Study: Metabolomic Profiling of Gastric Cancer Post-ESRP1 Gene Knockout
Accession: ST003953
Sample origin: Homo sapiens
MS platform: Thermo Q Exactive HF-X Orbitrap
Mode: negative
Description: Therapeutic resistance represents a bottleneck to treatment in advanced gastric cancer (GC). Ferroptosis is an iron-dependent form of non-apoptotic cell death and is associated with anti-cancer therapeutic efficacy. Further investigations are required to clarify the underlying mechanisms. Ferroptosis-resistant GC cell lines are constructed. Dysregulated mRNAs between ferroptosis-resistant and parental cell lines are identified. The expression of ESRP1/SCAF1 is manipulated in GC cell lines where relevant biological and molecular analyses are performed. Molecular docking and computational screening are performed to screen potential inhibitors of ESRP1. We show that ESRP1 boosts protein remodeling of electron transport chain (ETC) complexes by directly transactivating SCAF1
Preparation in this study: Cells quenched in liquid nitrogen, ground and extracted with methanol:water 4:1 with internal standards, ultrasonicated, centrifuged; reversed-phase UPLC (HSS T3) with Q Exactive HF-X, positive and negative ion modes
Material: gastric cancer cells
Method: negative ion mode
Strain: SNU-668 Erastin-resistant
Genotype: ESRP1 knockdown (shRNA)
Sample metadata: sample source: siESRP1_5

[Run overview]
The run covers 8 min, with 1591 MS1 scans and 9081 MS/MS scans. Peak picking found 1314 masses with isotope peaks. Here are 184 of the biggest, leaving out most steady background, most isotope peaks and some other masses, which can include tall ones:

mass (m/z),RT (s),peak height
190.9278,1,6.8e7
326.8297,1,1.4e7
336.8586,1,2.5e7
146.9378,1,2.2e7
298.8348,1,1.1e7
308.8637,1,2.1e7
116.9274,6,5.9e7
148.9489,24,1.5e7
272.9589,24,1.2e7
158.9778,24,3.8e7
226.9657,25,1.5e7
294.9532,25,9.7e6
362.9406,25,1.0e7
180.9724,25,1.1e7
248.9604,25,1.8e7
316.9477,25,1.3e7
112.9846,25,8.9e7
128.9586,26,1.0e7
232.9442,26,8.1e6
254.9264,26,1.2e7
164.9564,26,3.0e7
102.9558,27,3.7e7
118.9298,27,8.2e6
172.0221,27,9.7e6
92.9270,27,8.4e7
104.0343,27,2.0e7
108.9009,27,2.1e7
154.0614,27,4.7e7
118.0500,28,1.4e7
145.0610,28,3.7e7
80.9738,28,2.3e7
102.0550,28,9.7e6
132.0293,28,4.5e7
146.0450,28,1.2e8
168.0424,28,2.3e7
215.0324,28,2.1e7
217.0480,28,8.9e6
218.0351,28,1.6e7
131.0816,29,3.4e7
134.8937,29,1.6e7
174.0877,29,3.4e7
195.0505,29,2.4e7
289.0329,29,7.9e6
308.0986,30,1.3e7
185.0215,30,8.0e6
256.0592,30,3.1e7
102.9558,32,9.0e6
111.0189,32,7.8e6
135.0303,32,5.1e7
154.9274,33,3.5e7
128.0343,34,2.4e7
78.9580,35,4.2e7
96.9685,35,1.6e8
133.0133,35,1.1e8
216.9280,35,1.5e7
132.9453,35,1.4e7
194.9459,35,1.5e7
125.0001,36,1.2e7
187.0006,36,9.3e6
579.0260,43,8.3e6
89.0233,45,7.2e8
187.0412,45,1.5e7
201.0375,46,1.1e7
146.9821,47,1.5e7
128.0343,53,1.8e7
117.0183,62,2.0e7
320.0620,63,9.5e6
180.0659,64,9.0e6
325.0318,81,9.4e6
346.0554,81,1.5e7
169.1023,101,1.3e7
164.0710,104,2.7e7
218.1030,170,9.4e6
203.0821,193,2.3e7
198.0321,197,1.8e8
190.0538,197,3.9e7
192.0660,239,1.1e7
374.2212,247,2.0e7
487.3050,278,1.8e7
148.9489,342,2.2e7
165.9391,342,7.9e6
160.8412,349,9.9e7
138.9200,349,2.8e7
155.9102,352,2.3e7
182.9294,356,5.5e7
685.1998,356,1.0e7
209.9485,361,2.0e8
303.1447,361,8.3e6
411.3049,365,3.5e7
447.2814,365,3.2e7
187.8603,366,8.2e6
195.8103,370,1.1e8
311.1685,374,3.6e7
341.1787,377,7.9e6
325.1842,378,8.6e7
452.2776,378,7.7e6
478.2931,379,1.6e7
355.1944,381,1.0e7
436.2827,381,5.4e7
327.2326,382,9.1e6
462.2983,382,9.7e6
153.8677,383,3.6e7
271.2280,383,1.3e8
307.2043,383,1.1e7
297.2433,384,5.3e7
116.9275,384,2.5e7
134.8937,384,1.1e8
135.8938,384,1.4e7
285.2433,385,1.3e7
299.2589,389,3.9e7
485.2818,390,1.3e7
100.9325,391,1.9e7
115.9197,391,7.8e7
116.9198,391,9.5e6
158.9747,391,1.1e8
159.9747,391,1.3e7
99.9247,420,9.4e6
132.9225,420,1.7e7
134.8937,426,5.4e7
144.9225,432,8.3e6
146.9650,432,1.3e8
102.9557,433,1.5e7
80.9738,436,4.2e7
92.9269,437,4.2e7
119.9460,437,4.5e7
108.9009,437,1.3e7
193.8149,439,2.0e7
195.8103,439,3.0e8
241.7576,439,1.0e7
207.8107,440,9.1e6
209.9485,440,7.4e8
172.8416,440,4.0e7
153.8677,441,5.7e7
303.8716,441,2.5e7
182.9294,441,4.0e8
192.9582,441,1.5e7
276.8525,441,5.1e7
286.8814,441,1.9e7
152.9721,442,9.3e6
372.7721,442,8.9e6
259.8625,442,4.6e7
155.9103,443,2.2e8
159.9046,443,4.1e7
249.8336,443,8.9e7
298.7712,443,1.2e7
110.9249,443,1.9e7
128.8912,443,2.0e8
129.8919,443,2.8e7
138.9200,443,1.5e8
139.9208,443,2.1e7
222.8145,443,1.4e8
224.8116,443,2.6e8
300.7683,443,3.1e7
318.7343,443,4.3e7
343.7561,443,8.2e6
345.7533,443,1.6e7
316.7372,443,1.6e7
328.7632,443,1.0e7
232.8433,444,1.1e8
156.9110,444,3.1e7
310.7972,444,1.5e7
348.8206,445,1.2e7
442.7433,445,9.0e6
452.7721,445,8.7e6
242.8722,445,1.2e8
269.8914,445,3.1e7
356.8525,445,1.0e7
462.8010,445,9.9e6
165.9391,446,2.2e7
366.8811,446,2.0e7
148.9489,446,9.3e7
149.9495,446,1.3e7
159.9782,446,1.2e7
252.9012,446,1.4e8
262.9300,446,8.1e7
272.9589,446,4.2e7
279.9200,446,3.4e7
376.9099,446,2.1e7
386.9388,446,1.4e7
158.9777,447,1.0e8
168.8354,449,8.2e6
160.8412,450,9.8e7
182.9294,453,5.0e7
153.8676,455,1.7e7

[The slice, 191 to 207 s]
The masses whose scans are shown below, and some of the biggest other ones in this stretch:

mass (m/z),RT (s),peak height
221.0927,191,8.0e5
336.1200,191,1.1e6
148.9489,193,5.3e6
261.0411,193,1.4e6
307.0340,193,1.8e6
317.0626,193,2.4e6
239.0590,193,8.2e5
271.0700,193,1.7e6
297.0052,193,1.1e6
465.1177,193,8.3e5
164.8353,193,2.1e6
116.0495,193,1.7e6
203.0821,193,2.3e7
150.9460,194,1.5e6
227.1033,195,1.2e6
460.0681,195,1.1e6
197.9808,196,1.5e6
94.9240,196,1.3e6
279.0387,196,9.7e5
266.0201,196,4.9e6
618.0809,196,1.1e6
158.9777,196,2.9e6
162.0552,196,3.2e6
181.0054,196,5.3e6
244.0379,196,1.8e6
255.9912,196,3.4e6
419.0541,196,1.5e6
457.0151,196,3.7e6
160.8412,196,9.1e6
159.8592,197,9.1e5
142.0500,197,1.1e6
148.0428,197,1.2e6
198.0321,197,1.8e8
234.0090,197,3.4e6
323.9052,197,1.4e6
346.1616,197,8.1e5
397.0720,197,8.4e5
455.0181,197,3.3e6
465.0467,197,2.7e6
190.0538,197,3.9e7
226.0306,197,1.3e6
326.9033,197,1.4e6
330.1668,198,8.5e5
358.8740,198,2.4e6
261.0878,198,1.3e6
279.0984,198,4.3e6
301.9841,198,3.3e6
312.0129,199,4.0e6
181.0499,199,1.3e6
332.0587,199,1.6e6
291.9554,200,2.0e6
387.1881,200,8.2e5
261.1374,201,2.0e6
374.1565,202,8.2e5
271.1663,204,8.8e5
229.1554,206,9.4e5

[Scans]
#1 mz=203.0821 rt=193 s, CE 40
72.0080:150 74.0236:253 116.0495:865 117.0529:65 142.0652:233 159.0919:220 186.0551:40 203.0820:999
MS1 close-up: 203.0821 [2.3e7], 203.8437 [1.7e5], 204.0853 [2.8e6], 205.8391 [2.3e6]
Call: Neutral formula C11H12N2O2 ([M-H]-); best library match Tryptophan, SMILES OC(=O)C(N)Cc1c[nH]c2ccccc12. (Organoheterocyclic compounds / Indoles and derivatives)

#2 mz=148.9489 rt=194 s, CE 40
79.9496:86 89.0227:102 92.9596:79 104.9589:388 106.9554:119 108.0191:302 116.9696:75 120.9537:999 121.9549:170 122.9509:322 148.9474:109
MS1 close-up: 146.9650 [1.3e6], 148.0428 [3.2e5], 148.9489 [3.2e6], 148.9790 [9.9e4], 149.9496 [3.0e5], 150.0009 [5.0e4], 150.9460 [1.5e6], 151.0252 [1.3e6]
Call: Reads as inorganic or metal-containing ion.

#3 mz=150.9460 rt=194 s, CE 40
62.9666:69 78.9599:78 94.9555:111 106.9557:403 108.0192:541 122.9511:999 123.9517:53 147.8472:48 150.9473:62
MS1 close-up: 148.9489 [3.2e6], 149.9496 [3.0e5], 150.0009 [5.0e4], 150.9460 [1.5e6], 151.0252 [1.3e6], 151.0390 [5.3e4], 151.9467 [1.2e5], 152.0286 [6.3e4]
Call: Reads as inorganic or metal-containing ion.

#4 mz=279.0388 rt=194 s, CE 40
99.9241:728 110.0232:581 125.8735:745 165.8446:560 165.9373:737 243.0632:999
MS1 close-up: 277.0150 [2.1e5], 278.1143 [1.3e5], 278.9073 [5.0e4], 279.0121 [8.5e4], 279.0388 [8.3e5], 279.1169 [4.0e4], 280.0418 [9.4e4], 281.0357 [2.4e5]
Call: Reads as inorganic or metal-containing ion.

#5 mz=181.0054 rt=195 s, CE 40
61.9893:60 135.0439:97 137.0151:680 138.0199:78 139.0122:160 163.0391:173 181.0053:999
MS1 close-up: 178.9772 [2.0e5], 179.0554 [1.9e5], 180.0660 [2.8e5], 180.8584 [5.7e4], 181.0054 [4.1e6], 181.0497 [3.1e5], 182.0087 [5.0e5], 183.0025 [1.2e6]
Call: Ion formula probably C9H6ClO2-. Possibly formed in the source.

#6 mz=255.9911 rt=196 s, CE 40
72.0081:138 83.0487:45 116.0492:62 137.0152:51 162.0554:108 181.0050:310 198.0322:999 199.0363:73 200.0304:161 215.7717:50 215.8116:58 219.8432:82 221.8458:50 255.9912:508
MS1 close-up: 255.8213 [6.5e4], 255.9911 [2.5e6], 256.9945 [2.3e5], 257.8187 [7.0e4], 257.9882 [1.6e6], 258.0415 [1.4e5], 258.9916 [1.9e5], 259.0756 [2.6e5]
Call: Ion formula probably C9H9Cl2NNaO2-. This ion alone may not settle the call.

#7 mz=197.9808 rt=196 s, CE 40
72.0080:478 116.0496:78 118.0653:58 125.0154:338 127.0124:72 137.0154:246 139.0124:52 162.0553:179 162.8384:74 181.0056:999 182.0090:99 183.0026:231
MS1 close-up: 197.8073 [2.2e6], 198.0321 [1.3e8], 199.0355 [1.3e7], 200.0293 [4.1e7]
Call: Not annotated. The spectrum may be mixed.

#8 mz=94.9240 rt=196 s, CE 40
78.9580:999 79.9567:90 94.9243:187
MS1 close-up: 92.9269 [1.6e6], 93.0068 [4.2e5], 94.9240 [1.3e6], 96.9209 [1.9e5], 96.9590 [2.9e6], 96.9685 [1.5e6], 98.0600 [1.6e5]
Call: Reads as inorganic or metal-containing ion. This scan alone may not settle the call.

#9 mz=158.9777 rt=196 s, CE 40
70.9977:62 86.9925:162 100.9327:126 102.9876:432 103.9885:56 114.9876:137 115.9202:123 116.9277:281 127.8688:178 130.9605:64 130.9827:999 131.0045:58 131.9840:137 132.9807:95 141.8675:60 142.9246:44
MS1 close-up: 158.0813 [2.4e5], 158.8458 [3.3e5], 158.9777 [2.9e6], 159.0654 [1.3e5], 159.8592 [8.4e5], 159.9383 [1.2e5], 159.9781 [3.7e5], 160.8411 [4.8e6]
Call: Losses from the precursor: CO to 130.9827, CO2 to 114.9876.

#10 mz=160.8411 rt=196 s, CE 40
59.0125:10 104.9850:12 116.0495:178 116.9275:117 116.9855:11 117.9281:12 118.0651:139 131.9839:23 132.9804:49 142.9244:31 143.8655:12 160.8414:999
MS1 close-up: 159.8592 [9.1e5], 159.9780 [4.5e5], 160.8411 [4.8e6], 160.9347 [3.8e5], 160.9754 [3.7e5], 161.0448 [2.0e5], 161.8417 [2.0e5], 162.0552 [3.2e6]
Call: Reads as inorganic or metal-containing ion.

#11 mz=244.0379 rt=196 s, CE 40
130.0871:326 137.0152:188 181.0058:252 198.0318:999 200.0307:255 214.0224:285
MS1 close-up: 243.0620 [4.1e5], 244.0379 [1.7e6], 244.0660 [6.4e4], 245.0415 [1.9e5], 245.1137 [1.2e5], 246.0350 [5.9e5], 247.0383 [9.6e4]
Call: The ion is C10H11ClNO4-. Likely class: Carboxylic acids and derivatives.

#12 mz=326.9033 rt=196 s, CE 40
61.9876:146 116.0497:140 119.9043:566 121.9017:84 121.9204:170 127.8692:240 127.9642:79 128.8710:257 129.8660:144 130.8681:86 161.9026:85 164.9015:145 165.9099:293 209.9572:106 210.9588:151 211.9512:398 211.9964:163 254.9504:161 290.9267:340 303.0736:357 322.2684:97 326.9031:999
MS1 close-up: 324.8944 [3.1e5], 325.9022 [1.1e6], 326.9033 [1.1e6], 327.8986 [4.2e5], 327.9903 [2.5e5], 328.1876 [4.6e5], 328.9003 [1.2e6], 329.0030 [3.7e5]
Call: Reads as inorganic or metal-containing ion.

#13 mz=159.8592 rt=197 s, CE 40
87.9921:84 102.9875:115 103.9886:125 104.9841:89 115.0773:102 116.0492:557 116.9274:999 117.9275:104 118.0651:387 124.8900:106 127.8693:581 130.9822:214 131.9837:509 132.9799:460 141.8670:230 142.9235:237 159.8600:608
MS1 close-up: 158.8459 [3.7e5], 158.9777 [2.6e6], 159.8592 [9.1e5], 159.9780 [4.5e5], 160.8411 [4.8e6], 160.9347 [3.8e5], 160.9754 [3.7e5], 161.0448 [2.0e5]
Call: Reads as inorganic or metal-containing ion.

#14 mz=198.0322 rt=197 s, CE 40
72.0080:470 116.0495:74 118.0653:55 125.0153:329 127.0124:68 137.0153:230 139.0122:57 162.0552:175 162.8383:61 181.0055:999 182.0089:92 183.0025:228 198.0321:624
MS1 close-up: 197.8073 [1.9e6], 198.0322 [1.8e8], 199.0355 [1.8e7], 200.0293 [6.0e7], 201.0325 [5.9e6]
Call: Comes out with scan 11, and the two masses fit one molecule, C9H10ClNO2, as [M+HCOO]- there and [M-H]- here. That would make the ion C9H9ClNO2-.

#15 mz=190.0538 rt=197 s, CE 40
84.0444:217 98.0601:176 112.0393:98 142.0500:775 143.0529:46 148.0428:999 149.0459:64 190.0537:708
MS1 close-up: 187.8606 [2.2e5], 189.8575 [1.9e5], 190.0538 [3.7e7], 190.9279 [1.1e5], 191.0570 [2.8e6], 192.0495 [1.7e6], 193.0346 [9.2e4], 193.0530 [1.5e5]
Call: N-acetyl-dl-methionine, C7H13NO3S, [M-H]-, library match (level 2). SMILES CSCCC(NC(C)=O)C(=O)O. (Organic acids and derivatives / Carboxylic acids and derivatives)

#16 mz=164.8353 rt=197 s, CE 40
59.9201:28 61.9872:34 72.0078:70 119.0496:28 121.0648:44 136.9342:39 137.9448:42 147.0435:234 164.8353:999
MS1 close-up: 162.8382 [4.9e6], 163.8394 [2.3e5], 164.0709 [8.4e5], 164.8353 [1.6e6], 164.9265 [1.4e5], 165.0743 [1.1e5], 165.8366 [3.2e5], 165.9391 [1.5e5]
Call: Reads as inorganic or metal-containing ion. This scan alone may not settle the call.

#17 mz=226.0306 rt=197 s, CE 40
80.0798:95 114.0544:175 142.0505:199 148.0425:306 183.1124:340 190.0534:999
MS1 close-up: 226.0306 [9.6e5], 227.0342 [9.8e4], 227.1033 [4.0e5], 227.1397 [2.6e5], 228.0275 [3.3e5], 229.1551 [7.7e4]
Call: Elutes with scan 15, and together they fit one molecule, C7H13NO3S, as [M-H]- there and [M+Cl]- here. Best structure, with high confidence: N-acetyl-dl-methionine, CSCCC(NC(C)=O)C(=O)O (C7H13NO3S, [M+Cl]-). Likely class: Carboxylic acids and derivatives.
Possible structures for C7H13NO3S [M+Cl]- (probability): 97% N-acetyl-dl-methionine, CSCCC(NC(C)=O)C(=O)O; 3% none of these

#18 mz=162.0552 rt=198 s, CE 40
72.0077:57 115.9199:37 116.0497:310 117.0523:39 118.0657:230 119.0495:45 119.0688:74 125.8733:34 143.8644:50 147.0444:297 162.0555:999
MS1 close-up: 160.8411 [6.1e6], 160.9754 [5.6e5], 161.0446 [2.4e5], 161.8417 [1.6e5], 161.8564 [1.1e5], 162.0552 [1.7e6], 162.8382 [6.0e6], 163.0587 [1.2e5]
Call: The ion is C9H8NO2-. Possibly formed in the source.

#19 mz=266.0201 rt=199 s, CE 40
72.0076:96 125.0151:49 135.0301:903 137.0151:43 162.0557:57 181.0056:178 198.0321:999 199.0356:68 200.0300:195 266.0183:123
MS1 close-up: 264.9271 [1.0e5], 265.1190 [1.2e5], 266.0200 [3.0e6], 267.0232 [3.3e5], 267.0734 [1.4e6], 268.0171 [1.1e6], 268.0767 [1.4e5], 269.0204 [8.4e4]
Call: Comes out with scan 11, and the two masses fit one molecule, C9H10ClNO2, as [M+HCOO]- there and [M-H+HCOONa]- here. [M-H+HCOONa]- of C9H10ClNO2; best candidate, uncertain: 2-Chloro-phenylalanine, NC(Cc1ccccc1Cl)C(=O)O. Likely class: Carboxylic acids and derivatives. This ion alone may not settle the call.

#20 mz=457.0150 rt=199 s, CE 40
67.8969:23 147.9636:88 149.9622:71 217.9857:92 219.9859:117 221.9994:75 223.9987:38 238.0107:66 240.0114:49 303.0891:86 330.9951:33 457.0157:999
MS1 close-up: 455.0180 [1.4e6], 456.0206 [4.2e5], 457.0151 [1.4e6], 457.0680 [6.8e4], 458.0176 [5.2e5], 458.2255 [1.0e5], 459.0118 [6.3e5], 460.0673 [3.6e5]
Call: No confident match or formula.

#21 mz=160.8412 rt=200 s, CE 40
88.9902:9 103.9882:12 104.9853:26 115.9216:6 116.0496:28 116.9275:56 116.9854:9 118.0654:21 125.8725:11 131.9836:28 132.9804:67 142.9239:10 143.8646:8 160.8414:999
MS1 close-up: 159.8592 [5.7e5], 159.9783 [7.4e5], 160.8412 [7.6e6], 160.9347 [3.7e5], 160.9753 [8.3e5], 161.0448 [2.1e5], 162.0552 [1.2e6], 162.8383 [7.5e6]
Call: Reads as inorganic or metal-containing ion.

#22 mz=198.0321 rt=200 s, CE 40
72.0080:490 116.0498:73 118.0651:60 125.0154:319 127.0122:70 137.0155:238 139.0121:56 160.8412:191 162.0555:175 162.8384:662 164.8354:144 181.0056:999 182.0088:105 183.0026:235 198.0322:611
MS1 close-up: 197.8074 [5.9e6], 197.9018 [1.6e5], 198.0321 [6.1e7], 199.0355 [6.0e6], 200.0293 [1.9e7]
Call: Comes out with scan 19, and the two masses fit one molecule, C9H10ClNO2, as [M-H+HCOONa]- there and [M-H]- here. [M-H]- of C9H10ClNO2; best candidate, uncertain: 2-Chloro-phenylalanine, NC(Cc1ccccc1Cl)C(=O)O. Likely class: Carboxylic acids and derivatives.
Possible structures for C9H10ClNO2 [M-H]- (probability): 68% 2-Chloro-phenylalanine, NC(Cc1ccccc1Cl)C(=O)O; 4% Fenclonine, NC(Cc1ccc(Cl)cc1)C(=O)O; 28% none of these

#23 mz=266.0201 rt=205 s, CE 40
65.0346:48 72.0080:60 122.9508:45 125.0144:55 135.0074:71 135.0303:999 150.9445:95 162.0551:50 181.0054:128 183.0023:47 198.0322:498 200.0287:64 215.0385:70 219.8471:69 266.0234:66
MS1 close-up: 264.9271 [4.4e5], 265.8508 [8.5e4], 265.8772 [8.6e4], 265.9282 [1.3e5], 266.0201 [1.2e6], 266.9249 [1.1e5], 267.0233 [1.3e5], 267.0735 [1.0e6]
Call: Comes out with scan 11, and together they fit one molecule, C9H10ClNO2, as [M+HCOO]- there and [M-H+HCOONa]- here. [M-H+HCOONa]- of C9H10ClNO2; best candidate, uncertain: 2-Chloro-phenylalanine, NC(Cc1ccccc1Cl)C(=O)O. Likely class: Carboxylic acids and derivatives. This ion alone may not settle the call.

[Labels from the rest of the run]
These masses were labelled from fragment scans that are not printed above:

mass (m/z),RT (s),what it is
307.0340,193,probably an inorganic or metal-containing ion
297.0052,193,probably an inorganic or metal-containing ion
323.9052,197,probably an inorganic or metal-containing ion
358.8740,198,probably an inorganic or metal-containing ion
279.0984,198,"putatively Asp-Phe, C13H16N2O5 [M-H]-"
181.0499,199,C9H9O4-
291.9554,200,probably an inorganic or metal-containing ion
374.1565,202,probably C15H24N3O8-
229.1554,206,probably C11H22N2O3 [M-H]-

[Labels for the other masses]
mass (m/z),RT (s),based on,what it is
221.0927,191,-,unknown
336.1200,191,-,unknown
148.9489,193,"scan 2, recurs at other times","probably an inorganic or metal-containing ion (perhaps background, or a peak's tail)"
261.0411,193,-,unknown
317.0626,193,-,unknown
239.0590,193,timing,probably [M+Cl]- of the molecule that gives 203.0821 (putatively Tryptophan)
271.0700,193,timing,probably [M-H+HCOONa]- of the molecule that gives 203.0821 (putatively Tryptophan)
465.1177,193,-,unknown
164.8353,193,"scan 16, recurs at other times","probably an inorganic or metal-containing ion (perhaps background, or a peak's tail)"
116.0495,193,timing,probably an in-source fragment of the molecule that gives 203.0821 (putatively Tryptophan)
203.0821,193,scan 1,"putatively Tryptophan, C11H12N2O2 [M-H]-"
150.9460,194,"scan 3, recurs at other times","probably an inorganic or metal-containing ion (perhaps background, or a peak's tail)"
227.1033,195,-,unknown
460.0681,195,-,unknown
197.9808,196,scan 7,unknown
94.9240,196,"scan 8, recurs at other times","probably an inorganic or metal-containing ion (perhaps background, or a peak's tail)"
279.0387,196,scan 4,probably an inorganic or metal-containing ion
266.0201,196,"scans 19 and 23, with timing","probably [M-H+HCOONa]- of the molecule that gives 198.0321 (tentatively 2-Chloro-phenylalanine), often an added standard"
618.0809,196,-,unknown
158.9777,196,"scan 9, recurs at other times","unknown (perhaps background, or a peak's tail)"
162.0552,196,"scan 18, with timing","C9H8NO2-, probably an in-source fragment of the molecule that gives 198.0321 (tentatively 2-Chloro-phenylalanine), often an added standard"
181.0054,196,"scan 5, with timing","C9H6ClO2-, probably an in-source fragment of the molecule that gives 198.0321 (tentatively 2-Chloro-phenylalanine), often an added standard"
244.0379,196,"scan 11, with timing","probably [M+HCOO]- of the molecule that gives 198.0321 (tentatively 2-Chloro-phenylalanine), often an added standard"
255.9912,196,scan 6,tentatively C9H9Cl2NNaO2-
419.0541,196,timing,"probably [2M+Na-2H]- of the molecule that gives 198.0321 (tentatively 2-Chloro-phenylalanine), often an added standard"
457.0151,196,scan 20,unknown
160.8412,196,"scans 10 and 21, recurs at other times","probably an inorganic or metal-containing ion (perhaps background, or a peak's tail)"
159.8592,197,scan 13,probably an inorganic or metal-containing ion
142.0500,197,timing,probably an in-source fragment of the molecule that gives 190.0538 (putatively N-acetyl-dl-methionine)
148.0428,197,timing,probably an in-source fragment of the molecule that gives 190.0538 (putatively N-acetyl-dl-methionine)
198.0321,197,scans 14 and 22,"tentatively 2-Chloro-phenylalanine, C9H10ClNO2 [M-H]-, often an added standard"
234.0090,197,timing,"probably [M+Cl]- of the molecule that gives 198.0321 (tentatively 2-Chloro-phenylalanine), often an added standard"
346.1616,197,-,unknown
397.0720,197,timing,"probably [2M-H]- of the molecule that gives 198.0321 (tentatively 2-Chloro-phenylalanine), often an added standard"
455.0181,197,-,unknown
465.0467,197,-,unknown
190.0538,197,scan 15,"putatively N-acetyl-dl-methionine, C7H13NO3S [M-H]-"
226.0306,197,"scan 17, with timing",probably [M+Cl]- of the molecule that gives 190.0538 (putatively N-acetyl-dl-methionine)
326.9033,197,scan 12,probably an inorganic or metal-containing ion
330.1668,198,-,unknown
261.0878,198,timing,probably [M-H-H2O]- of the molecule that gives 279.0984 (putatively Asp-Phe)
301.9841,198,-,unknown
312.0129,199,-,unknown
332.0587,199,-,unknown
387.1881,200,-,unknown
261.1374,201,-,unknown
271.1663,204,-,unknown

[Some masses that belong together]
- At 193 s, 4 masses probably come from one molecule, putatively Tryptophan (C11H12N2O2): 203.0821 [M-H]-, 239.0590 [M+Cl]-, 271.0700 [M-H+HCOONa]- and 116.0495 fragment.
- At 197 s, 8 masses probably come from one molecule, tentatively 2-Chloro-phenylalanine (C9H10ClNO2), often an added standard: 198.0321 [M-H]-, 244.0379 [M+HCOO]-, 234.0090 [M+Cl]-, 266.0201 [M-H+HCOONa]-, 397.0720 [2M-H]-, 419.0541 [2M+Na-2H]-, 162.0552 fragment and 181.0054 fragment.
- At 197 s, 4 masses probably come from one molecule, putatively N-acetyl-dl-methionine (C7H13NO3S): 190.0538 [M-H]-, 226.0306 [M+Cl]-, 142.0500 fragment and 148.0428 fragment.
- At 198 s, 2 masses probably come from one molecule, putatively Asp-Phe (C13H16N2O5): 279.0984 [M-H]- and 261.0878 [M-H-H2O]-.